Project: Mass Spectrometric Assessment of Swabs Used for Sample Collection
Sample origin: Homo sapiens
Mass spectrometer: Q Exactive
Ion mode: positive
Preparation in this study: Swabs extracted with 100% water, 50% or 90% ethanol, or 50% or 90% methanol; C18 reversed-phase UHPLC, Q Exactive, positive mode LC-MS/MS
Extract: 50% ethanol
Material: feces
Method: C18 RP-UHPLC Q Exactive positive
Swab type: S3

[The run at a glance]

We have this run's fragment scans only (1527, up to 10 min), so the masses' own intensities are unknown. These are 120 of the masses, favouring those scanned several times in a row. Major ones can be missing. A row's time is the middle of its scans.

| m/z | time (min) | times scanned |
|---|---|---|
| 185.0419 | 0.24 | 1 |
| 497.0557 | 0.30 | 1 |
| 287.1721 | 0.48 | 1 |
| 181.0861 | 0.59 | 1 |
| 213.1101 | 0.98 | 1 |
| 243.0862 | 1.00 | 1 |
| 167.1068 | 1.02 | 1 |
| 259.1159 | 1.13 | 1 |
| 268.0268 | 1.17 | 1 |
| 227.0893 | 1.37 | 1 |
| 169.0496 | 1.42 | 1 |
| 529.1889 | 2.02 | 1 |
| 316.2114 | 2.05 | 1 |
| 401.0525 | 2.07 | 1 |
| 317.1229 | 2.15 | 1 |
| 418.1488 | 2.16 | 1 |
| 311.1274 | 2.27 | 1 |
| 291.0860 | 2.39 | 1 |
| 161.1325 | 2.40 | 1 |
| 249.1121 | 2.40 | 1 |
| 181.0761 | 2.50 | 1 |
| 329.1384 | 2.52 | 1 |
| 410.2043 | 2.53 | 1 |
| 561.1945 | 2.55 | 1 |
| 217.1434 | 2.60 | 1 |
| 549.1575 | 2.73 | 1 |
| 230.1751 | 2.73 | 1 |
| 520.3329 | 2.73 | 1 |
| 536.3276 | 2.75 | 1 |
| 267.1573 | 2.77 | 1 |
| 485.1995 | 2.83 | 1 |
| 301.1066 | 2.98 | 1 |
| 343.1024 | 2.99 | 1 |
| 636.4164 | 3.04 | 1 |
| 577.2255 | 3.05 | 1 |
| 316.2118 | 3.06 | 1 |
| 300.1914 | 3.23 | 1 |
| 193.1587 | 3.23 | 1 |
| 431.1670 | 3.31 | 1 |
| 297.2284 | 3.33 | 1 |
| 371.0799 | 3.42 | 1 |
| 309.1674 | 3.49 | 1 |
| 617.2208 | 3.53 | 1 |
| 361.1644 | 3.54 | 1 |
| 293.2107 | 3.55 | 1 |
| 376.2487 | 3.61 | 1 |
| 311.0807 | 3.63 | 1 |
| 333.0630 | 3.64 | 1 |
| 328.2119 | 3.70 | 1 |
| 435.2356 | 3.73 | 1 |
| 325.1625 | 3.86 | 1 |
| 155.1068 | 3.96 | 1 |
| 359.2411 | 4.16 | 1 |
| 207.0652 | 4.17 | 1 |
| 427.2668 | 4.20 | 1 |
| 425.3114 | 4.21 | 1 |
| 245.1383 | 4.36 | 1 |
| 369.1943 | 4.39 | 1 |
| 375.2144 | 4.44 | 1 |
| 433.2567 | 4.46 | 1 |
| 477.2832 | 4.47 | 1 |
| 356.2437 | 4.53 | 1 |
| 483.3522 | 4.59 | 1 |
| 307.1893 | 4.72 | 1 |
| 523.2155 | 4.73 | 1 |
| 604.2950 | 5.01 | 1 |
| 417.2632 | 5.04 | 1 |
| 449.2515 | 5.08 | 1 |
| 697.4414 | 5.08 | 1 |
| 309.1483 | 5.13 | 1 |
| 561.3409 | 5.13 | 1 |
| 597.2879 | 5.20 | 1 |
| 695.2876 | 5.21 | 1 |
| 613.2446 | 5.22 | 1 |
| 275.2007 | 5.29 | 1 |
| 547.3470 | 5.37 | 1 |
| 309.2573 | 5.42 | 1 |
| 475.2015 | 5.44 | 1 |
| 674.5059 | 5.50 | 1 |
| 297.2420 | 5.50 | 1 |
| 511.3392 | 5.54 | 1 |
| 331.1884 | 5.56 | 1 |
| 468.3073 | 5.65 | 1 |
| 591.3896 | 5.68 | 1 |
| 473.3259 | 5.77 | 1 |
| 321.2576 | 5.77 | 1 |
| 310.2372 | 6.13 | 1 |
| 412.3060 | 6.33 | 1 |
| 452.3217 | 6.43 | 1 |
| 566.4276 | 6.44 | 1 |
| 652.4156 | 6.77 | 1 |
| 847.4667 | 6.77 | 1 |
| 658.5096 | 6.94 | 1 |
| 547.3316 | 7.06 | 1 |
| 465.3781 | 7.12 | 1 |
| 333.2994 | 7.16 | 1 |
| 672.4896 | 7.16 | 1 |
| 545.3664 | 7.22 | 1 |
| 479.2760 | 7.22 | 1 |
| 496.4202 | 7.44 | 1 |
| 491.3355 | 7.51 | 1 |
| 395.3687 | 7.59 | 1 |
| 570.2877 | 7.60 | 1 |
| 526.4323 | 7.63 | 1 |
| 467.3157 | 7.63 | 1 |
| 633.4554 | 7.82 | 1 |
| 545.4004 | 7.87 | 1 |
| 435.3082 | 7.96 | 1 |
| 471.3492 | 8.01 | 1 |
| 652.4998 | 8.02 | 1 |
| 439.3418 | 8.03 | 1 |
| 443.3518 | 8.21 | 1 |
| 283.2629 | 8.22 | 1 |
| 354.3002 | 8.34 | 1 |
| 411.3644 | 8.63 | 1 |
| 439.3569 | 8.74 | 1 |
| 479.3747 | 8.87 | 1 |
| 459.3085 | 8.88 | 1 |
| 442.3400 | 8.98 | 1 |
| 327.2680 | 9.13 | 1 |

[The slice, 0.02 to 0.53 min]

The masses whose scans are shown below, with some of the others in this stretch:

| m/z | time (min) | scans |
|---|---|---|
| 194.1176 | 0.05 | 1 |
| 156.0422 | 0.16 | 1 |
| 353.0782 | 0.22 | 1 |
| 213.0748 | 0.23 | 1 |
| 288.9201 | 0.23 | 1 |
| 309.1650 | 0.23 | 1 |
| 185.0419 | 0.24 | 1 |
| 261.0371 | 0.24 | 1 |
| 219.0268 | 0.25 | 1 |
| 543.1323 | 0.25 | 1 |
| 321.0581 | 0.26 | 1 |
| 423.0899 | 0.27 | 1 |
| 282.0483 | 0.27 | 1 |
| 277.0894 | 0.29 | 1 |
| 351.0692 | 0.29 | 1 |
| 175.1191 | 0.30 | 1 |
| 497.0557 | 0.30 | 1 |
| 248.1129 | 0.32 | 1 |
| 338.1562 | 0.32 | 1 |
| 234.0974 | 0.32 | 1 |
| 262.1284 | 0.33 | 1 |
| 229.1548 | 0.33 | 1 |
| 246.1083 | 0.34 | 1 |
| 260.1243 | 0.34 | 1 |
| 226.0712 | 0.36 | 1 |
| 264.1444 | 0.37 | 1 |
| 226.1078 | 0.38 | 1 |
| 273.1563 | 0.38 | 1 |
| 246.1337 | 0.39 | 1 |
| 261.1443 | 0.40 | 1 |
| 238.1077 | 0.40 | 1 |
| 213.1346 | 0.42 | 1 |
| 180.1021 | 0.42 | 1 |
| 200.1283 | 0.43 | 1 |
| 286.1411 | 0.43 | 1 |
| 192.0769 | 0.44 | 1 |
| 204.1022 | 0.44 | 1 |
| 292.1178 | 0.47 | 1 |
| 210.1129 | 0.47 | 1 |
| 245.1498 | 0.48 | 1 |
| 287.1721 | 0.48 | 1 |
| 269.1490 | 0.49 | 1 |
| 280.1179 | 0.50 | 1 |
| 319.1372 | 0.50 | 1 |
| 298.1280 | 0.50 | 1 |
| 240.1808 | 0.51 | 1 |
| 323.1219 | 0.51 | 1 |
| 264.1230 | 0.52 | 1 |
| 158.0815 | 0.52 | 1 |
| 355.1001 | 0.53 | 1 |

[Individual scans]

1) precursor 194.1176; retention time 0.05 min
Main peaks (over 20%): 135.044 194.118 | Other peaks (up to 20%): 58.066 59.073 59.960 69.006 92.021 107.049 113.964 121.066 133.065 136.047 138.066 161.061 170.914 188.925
[M]+ of C11H16NO2; a weak lead is (4-carboxyphenyl)methyl-trimethylazanium, C[N+](C)(C)Cc1ccc(C(=O)O)cc1 or something close to it. Class: Benzene and substituted derivatives.
Assigned peaks: 194.118 = C11H16NO2+ precursor | 135.044 = C8H7O2+ | 107.049 = C7H7O+ | 58.066 = C3H8N+
Structure candidates for C11H16NO2 [M]+, most likely first: (4-carboxyphenyl)methyl-trimethylazanium, C[N+](C)(C)Cc1ccc(C(=O)O)cc1: 0.39 | (3-carboxyphenyl)methyl-trimethylazanium, C[N+](C)(C)Cc1cccc(C(=O)O)c1: 0.03 | other: 0.58

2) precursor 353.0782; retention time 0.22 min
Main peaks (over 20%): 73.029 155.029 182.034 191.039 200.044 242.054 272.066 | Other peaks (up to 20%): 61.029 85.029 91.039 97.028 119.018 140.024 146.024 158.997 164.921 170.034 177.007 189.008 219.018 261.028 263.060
Small ions: 97.028 C5H5O2+, 91.039 C3H7O3+, 85.029 C4H5O2+, 73.029 C3H5O2+, 61.029 C2H5O2+.

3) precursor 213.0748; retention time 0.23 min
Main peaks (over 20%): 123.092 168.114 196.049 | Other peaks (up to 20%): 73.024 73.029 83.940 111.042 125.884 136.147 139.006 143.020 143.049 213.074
Composition C6H14KN4O2+; not identified further. Another ion of the same compound would help confirm this.

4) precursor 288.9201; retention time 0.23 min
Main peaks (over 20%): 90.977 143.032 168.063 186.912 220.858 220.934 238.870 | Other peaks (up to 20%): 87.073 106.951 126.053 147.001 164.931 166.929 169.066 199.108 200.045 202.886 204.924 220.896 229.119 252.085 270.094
Reads as inorganic or metal-containing ion. This scan alone may not settle the call.

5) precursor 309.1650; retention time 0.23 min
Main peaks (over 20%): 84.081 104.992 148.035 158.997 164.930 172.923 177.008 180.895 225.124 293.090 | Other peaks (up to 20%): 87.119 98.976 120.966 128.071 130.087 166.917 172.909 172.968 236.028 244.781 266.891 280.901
Composition C12H25N2O7+; not identified further. This scan alone may not settle the call. Some main peaks are unassigned, so the spectrum may be mixed.

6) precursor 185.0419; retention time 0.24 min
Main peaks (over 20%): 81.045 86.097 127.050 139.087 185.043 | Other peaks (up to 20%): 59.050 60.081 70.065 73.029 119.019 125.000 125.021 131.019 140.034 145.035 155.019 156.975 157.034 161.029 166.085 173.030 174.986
Small ions: 127.050 C5H7N2O2+, 81.045 C4H5N2+, 59.050 C3H7O+.

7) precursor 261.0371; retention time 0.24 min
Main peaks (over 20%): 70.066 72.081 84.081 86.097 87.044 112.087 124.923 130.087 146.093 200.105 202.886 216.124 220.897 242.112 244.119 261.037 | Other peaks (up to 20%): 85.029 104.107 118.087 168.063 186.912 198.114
Small ions: 112.087 C5H10N3+, 87.044 C4H7O2+, 85.029 C4H5O2+, 84.081 C5H10N+, 70.066 C4H8N+. Often a marker: 84.081 (lysine or pipecolate immonium), 70.066 (proline immonium); isomers are possible.

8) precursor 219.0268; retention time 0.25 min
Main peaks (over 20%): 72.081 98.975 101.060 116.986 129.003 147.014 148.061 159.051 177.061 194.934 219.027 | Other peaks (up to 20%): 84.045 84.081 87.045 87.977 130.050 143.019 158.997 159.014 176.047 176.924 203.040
Small ions: 130.050 C5H8NO3+, 84.045 C4H6NO+.

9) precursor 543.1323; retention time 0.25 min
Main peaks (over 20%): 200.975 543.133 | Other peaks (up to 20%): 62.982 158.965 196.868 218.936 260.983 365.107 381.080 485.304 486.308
Composition C21H28NaO15+; not identified further. This scan alone may not settle the call.

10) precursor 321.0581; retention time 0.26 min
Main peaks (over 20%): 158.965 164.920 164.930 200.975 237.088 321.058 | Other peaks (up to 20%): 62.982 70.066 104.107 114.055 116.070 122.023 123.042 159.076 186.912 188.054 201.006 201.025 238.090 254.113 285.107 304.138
Reads as metal adduct ion.

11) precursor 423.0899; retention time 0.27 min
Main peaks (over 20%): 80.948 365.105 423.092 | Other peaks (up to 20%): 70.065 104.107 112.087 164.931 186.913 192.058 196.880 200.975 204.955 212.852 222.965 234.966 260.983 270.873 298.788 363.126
Reads as inorganic or metal-containing ion.

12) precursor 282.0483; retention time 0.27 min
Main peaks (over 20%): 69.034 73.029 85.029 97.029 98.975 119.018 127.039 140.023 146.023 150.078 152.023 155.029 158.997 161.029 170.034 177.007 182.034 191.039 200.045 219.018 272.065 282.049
Small ions: 150.078 C6H8N5+, 127.039 C6H7O3+, 97.029 C5H5O2+, 85.029 C4H5O2+, 73.029 C3H5O2+, 69.034 C4H5O+.

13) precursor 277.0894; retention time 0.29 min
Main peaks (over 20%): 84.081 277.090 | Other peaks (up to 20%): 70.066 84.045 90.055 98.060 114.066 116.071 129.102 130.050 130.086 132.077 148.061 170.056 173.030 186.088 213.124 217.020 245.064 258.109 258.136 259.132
Precursor loses CH4O to 245.064. Small ions: 170.056 C6H8N3O3+, 148.061 C5H10NO4+, 130.086 C6H12NO2+, 130.050 C5H8NO3+, 129.102 C6H13N2O+, 116.071 C5H10NO2+, 114.066 C4H8N3O+, 98.060 C5H8NO+, 90.055 C3H8NO2+, 84.081 C5H10N+, 84.045 C4H6NO+, 70.066 C4H8N+. Often a marker: 84.081 (lysine or pipecolate immonium), 84.045 (glutamate or glutamine fragment); isomers are possible.

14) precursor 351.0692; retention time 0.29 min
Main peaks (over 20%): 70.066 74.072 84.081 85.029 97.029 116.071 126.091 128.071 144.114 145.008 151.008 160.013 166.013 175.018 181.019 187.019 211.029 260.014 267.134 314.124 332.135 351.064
Small ions: 128.071 C6H10NO2+, 126.091 C7H12NO+, 116.071 C5H10NO2+, 97.029 C5H5O2+, 85.029 C4H5O2+, 84.081 C5H10N+, 74.072 C2H8N3+, 70.066 C4H8N+. Often a marker: 84.081 (lysine or pipecolate immonium), 70.066 (proline immonium); isomers are possible.

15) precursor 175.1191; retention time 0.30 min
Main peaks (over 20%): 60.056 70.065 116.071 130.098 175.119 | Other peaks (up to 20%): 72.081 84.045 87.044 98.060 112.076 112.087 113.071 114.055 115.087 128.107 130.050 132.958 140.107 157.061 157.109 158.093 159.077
Level 2: Arginine | C6H14N4O2 | [M+H]+ | N=C(N)NCCCC(N)C(=O)O.
Assigned peaks: 175.119 = C6H15N4O2+ precursor | 158.093 = C6H12N3O2+ | 157.109 = C6H13N4O+ | 130.098 = C5H12N3O+ | 116.071 = C5H10NO2+ (*CCCC(N)C(=O)O) | 115.087 = C5H11N2O+ | 113.071 = C5H9N2O+ | 112.087 = C5H10N3+ | 72.081 = C4H10N+ | 70.065 = C4H8N+

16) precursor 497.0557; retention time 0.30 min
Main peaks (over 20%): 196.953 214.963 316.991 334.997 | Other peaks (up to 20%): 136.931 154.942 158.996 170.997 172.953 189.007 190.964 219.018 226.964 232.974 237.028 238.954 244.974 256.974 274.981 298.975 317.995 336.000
Reads as inorganic or metal-containing ion.

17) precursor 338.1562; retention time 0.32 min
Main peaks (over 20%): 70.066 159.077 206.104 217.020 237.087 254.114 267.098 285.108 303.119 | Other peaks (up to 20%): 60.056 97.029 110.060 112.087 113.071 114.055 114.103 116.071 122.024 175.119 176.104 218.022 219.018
C12H24N3O8+; most likely C12H23N3O8 as [M+H]+. No structure assigned. This scan alone may not settle the call.
Assigned peaks: 303.119 = C12H19N2O7+ | 285.108 = C12H17N2O6+ | 267.098 = C12H15N2O5+ | 254.114 = C11H16N3O4+ | 237.087 = C11H13N2O4+ | 206.104 = C11H14N2O2+• | 176.104 = C6H14N3O3+ | 159.077 = C6H11N2O3+ | 122.024 = C6H4NO2+ | 116.071 = C5H10NO2+ | 114.103 = C5H12N3+ | 114.055 = C5H8NO2+ | 113.071 = C5H9N2O+ | 112.087 = C5H10N3+ | 110.060 = C6H8NO+ | 97.029 = C5H5O2+ | 70.066 = C4H8N+
Structure candidates for C12H23N3O8 [M+H]+, most likely first: NC(=O)NCCCC(NCC(=O)C(O)C(O)C(O)CO)C(=O)O (in silico): 0.10 | other: 0.90

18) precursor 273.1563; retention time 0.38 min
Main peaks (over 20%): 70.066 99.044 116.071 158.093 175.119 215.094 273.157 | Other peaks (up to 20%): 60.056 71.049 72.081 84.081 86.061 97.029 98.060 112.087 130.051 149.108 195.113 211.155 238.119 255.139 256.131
C11H21N4O4+; most likely C11H20N4O4 as [M+H]+. No structure assigned. Class: Carboxylic acids and derivatives.
Assigned peaks: 273.157 = C11H21N4O4+ precursor | 238.119 = C11H16N3O3+ | 211.155 = C10H19N4O+ | 195.113 = C10H15N2O2+ | 175.119 = C6H15N4O2+ | 158.093 = C6H12N3O2+ | 149.108 = C9H13N2+ | 130.051 = C5H8NO3+ | 116.071 = C5H10NO2+ | 112.087 = C5H10N3+ | 99.044 = C5H7O2+ | 98.060 = C5H8NO+ | 97.029 = C5H5O2+ | 86.061 = C4H8NO+ | 84.081 = C5H10N+ | 72.081 = C4H10N+ | 71.049 = C4H7O+ | 70.066 = C4H8N+
Structure candidates for C11H20N4O4 [M+H]+, most likely first: CC(=O)CCC(=O)NC(CCCNC(=N)N)C(=O)O (in silico): 0.12 | other: 0.88

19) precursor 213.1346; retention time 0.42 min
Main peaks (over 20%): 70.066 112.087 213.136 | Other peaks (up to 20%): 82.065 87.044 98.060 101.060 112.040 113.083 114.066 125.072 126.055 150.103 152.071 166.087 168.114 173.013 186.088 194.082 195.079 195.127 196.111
Composition C9H17N4O2+; not identified further.
Assigned peaks: 213.136 = C9H17N4O2+ precursor | 168.114 = C8H14N3O+ | 152.071 = C8H10NO2+ | 150.103 = C8H12N3+ | 126.055 = C6H8NO2+ | 125.072 = C6H9N2O+ | 114.066 = C4H8N3O+ | 113.083 = C4H9N4+ | 112.087 = C5H10N3+ | 112.040 = C5H6NO2+ | 101.060 = C5H9O2+ | 98.060 = C5H8NO+ | 87.044 = C4H7O2+ | 82.065 = C5H8N+ | 70.066 = C4H8N+

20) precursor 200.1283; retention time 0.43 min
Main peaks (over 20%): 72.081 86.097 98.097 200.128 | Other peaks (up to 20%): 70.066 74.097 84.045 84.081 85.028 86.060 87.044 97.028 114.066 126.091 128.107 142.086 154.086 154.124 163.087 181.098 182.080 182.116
Composition C10H18NO3+; not identified further.
Assigned peaks: 200.128 = C10H18NO3+ precursor | 154.124 = C9H16NO+ | 154.086 = C8H12NO2+ | 142.086 = C7H12NO2+ | 128.107 = C7H14NO+ | 126.091 = C7H12NO+ | 98.097 = C6H12N+ | 97.028 = C5H5O2+ | 87.044 = C4H7O2+ | 86.097 = C5H12N+ | 86.060 = C4H8NO+ | 85.028 = C4H5O2+ | 84.081 = C5H10N+ | 84.045 = C4H6NO+ | 74.097 = C4H12N+ | 72.081 = C4H10N+ | 70.066 = C4H8N+

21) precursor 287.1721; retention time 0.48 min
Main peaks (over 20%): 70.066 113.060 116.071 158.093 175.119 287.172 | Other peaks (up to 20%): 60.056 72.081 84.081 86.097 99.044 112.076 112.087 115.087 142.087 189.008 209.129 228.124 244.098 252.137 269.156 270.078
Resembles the [M+H]+ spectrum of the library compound (CCC=CC(=O)NC(CCCNC(=N)N)C(=O)O, m/z 257.1608); the precursor differs by +CH2O. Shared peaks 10, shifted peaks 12. Formula C12H22N4O4, [M+H]+. The scaffold is a hypothesis.
Assigned peaks: 287.172 = C12H23N4O4+ precursor | 209.129 = C11H17N2O2+ | 175.119 = C6H15N4O2+ | 158.093 = C6H12N3O2+ | 116.071 = C5H10NO2+ | 115.087 = C5H11N2O+ | 113.060 = C6H9O2+ | 112.087 = C5H10N3+ | 112.076 = C6H10NO+ | 99.044 = C5H7O2+ | 72.081 = C4H10N+ | 70.066 = C4H8N+

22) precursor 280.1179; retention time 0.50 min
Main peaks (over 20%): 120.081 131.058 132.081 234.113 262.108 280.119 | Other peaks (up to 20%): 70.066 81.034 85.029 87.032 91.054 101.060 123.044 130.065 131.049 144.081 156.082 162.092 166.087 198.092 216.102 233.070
Composition C14H18NO5+; not identified further. Class: Carboxylic acids and derivatives.
Assigned peaks: 280.119 = C14H18NO5+ precursor | 262.108 = C14H16NO4+ | 234.113 = C13H16NO3+ | 216.102 = C13H14NO2+ | 198.092 = C13H12NO+ | 166.087 = C9H12NO2+ | 162.092 = C10H12NO+ | 156.082 = C11H10N+ | 144.081 = C10H10N+ | 132.081 = C9H10N+ | 131.049 = C9H7O+ | 130.065 = C9H8N+ | 123.044 = C7H7O2+ | 120.081 = C8H10N+ | 101.060 = C5H9O2+ | 91.054 = C7H7+ | 85.029 = C4H5O2+ | 81.034 = C5H5O+ | 70.066 = C4H8N+

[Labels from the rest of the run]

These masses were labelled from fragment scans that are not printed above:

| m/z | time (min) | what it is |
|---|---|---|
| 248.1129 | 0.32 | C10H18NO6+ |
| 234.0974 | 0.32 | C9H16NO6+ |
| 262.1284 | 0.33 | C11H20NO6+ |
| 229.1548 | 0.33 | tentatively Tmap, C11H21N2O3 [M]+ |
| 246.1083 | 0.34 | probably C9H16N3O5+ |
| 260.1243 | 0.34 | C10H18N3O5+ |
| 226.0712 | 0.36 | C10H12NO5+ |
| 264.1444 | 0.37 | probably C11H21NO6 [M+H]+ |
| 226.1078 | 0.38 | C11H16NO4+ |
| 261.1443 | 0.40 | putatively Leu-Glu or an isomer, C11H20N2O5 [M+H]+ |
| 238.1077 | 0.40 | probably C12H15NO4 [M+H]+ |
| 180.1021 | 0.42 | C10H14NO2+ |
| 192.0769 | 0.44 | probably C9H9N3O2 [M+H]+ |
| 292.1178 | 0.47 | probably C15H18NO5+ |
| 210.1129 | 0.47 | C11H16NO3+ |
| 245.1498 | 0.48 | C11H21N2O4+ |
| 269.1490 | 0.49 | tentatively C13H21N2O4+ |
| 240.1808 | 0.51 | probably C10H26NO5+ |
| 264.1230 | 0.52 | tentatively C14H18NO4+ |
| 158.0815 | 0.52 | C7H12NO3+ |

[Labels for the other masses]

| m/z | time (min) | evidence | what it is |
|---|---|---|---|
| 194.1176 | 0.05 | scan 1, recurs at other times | tentatively (4-carboxyphenyl)methyl-trimethylazanium or an isomer, C11H16NO2 [M]+, usually a lab contaminant (perhaps background, or a peak's tail) |
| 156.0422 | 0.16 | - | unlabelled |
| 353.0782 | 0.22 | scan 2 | unlabelled |
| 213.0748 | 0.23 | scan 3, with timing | probably [M+K]+ of the molecule that gives 175.1191 (putatively Arginine) |
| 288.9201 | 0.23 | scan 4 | probably an inorganic or metal-containing ion |
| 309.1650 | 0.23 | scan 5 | probably C12H25N2O7+ (the spectrum may be mixed) |
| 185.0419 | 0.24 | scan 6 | unlabelled |
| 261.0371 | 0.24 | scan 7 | unlabelled |
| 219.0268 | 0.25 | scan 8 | unlabelled |
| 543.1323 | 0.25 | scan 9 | probably C21H28NaO15+ |
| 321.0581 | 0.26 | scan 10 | probably a metal adduct ion |
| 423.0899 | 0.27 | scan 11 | probably an inorganic or metal-containing ion |
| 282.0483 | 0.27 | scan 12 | unlabelled |
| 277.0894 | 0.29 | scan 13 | unlabelled |
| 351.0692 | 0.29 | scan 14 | unlabelled |
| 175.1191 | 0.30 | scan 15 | putatively Arginine, C6H14N4O2 [M+H]+ |
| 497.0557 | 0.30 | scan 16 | probably an inorganic or metal-containing ion |
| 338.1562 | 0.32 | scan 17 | probably C12H23N3O8 [M+H]+ |
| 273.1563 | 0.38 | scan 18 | probably C11H20N4O4 [M+H]+ |
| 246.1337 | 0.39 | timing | probably [M+H-H2O]+ of the molecule that gives 264.1444 (C11H21NO6) |
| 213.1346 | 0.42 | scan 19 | C9H17N4O2+ |
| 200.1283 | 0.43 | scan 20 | C10H18NO3+ |
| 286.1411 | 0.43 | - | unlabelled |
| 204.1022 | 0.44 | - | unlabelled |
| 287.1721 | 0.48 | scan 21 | probably C12H22N4O4 [M+H]+ |
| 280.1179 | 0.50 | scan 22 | C14H18NO5+ |
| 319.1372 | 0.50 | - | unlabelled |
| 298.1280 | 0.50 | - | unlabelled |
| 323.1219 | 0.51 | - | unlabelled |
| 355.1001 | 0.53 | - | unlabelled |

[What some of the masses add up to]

- At 0.30 min, 2 masses probably come from one molecule, putatively Arginine (C6H14N4O2): 175.1191 [M+H]+ and 213.0748 [M+K]+.
- At 0.37 min, 2 masses probably come from one molecule, C11H21NO6: 264.1444 [M+H]+ and 246.1337 [M+H-H2O]+.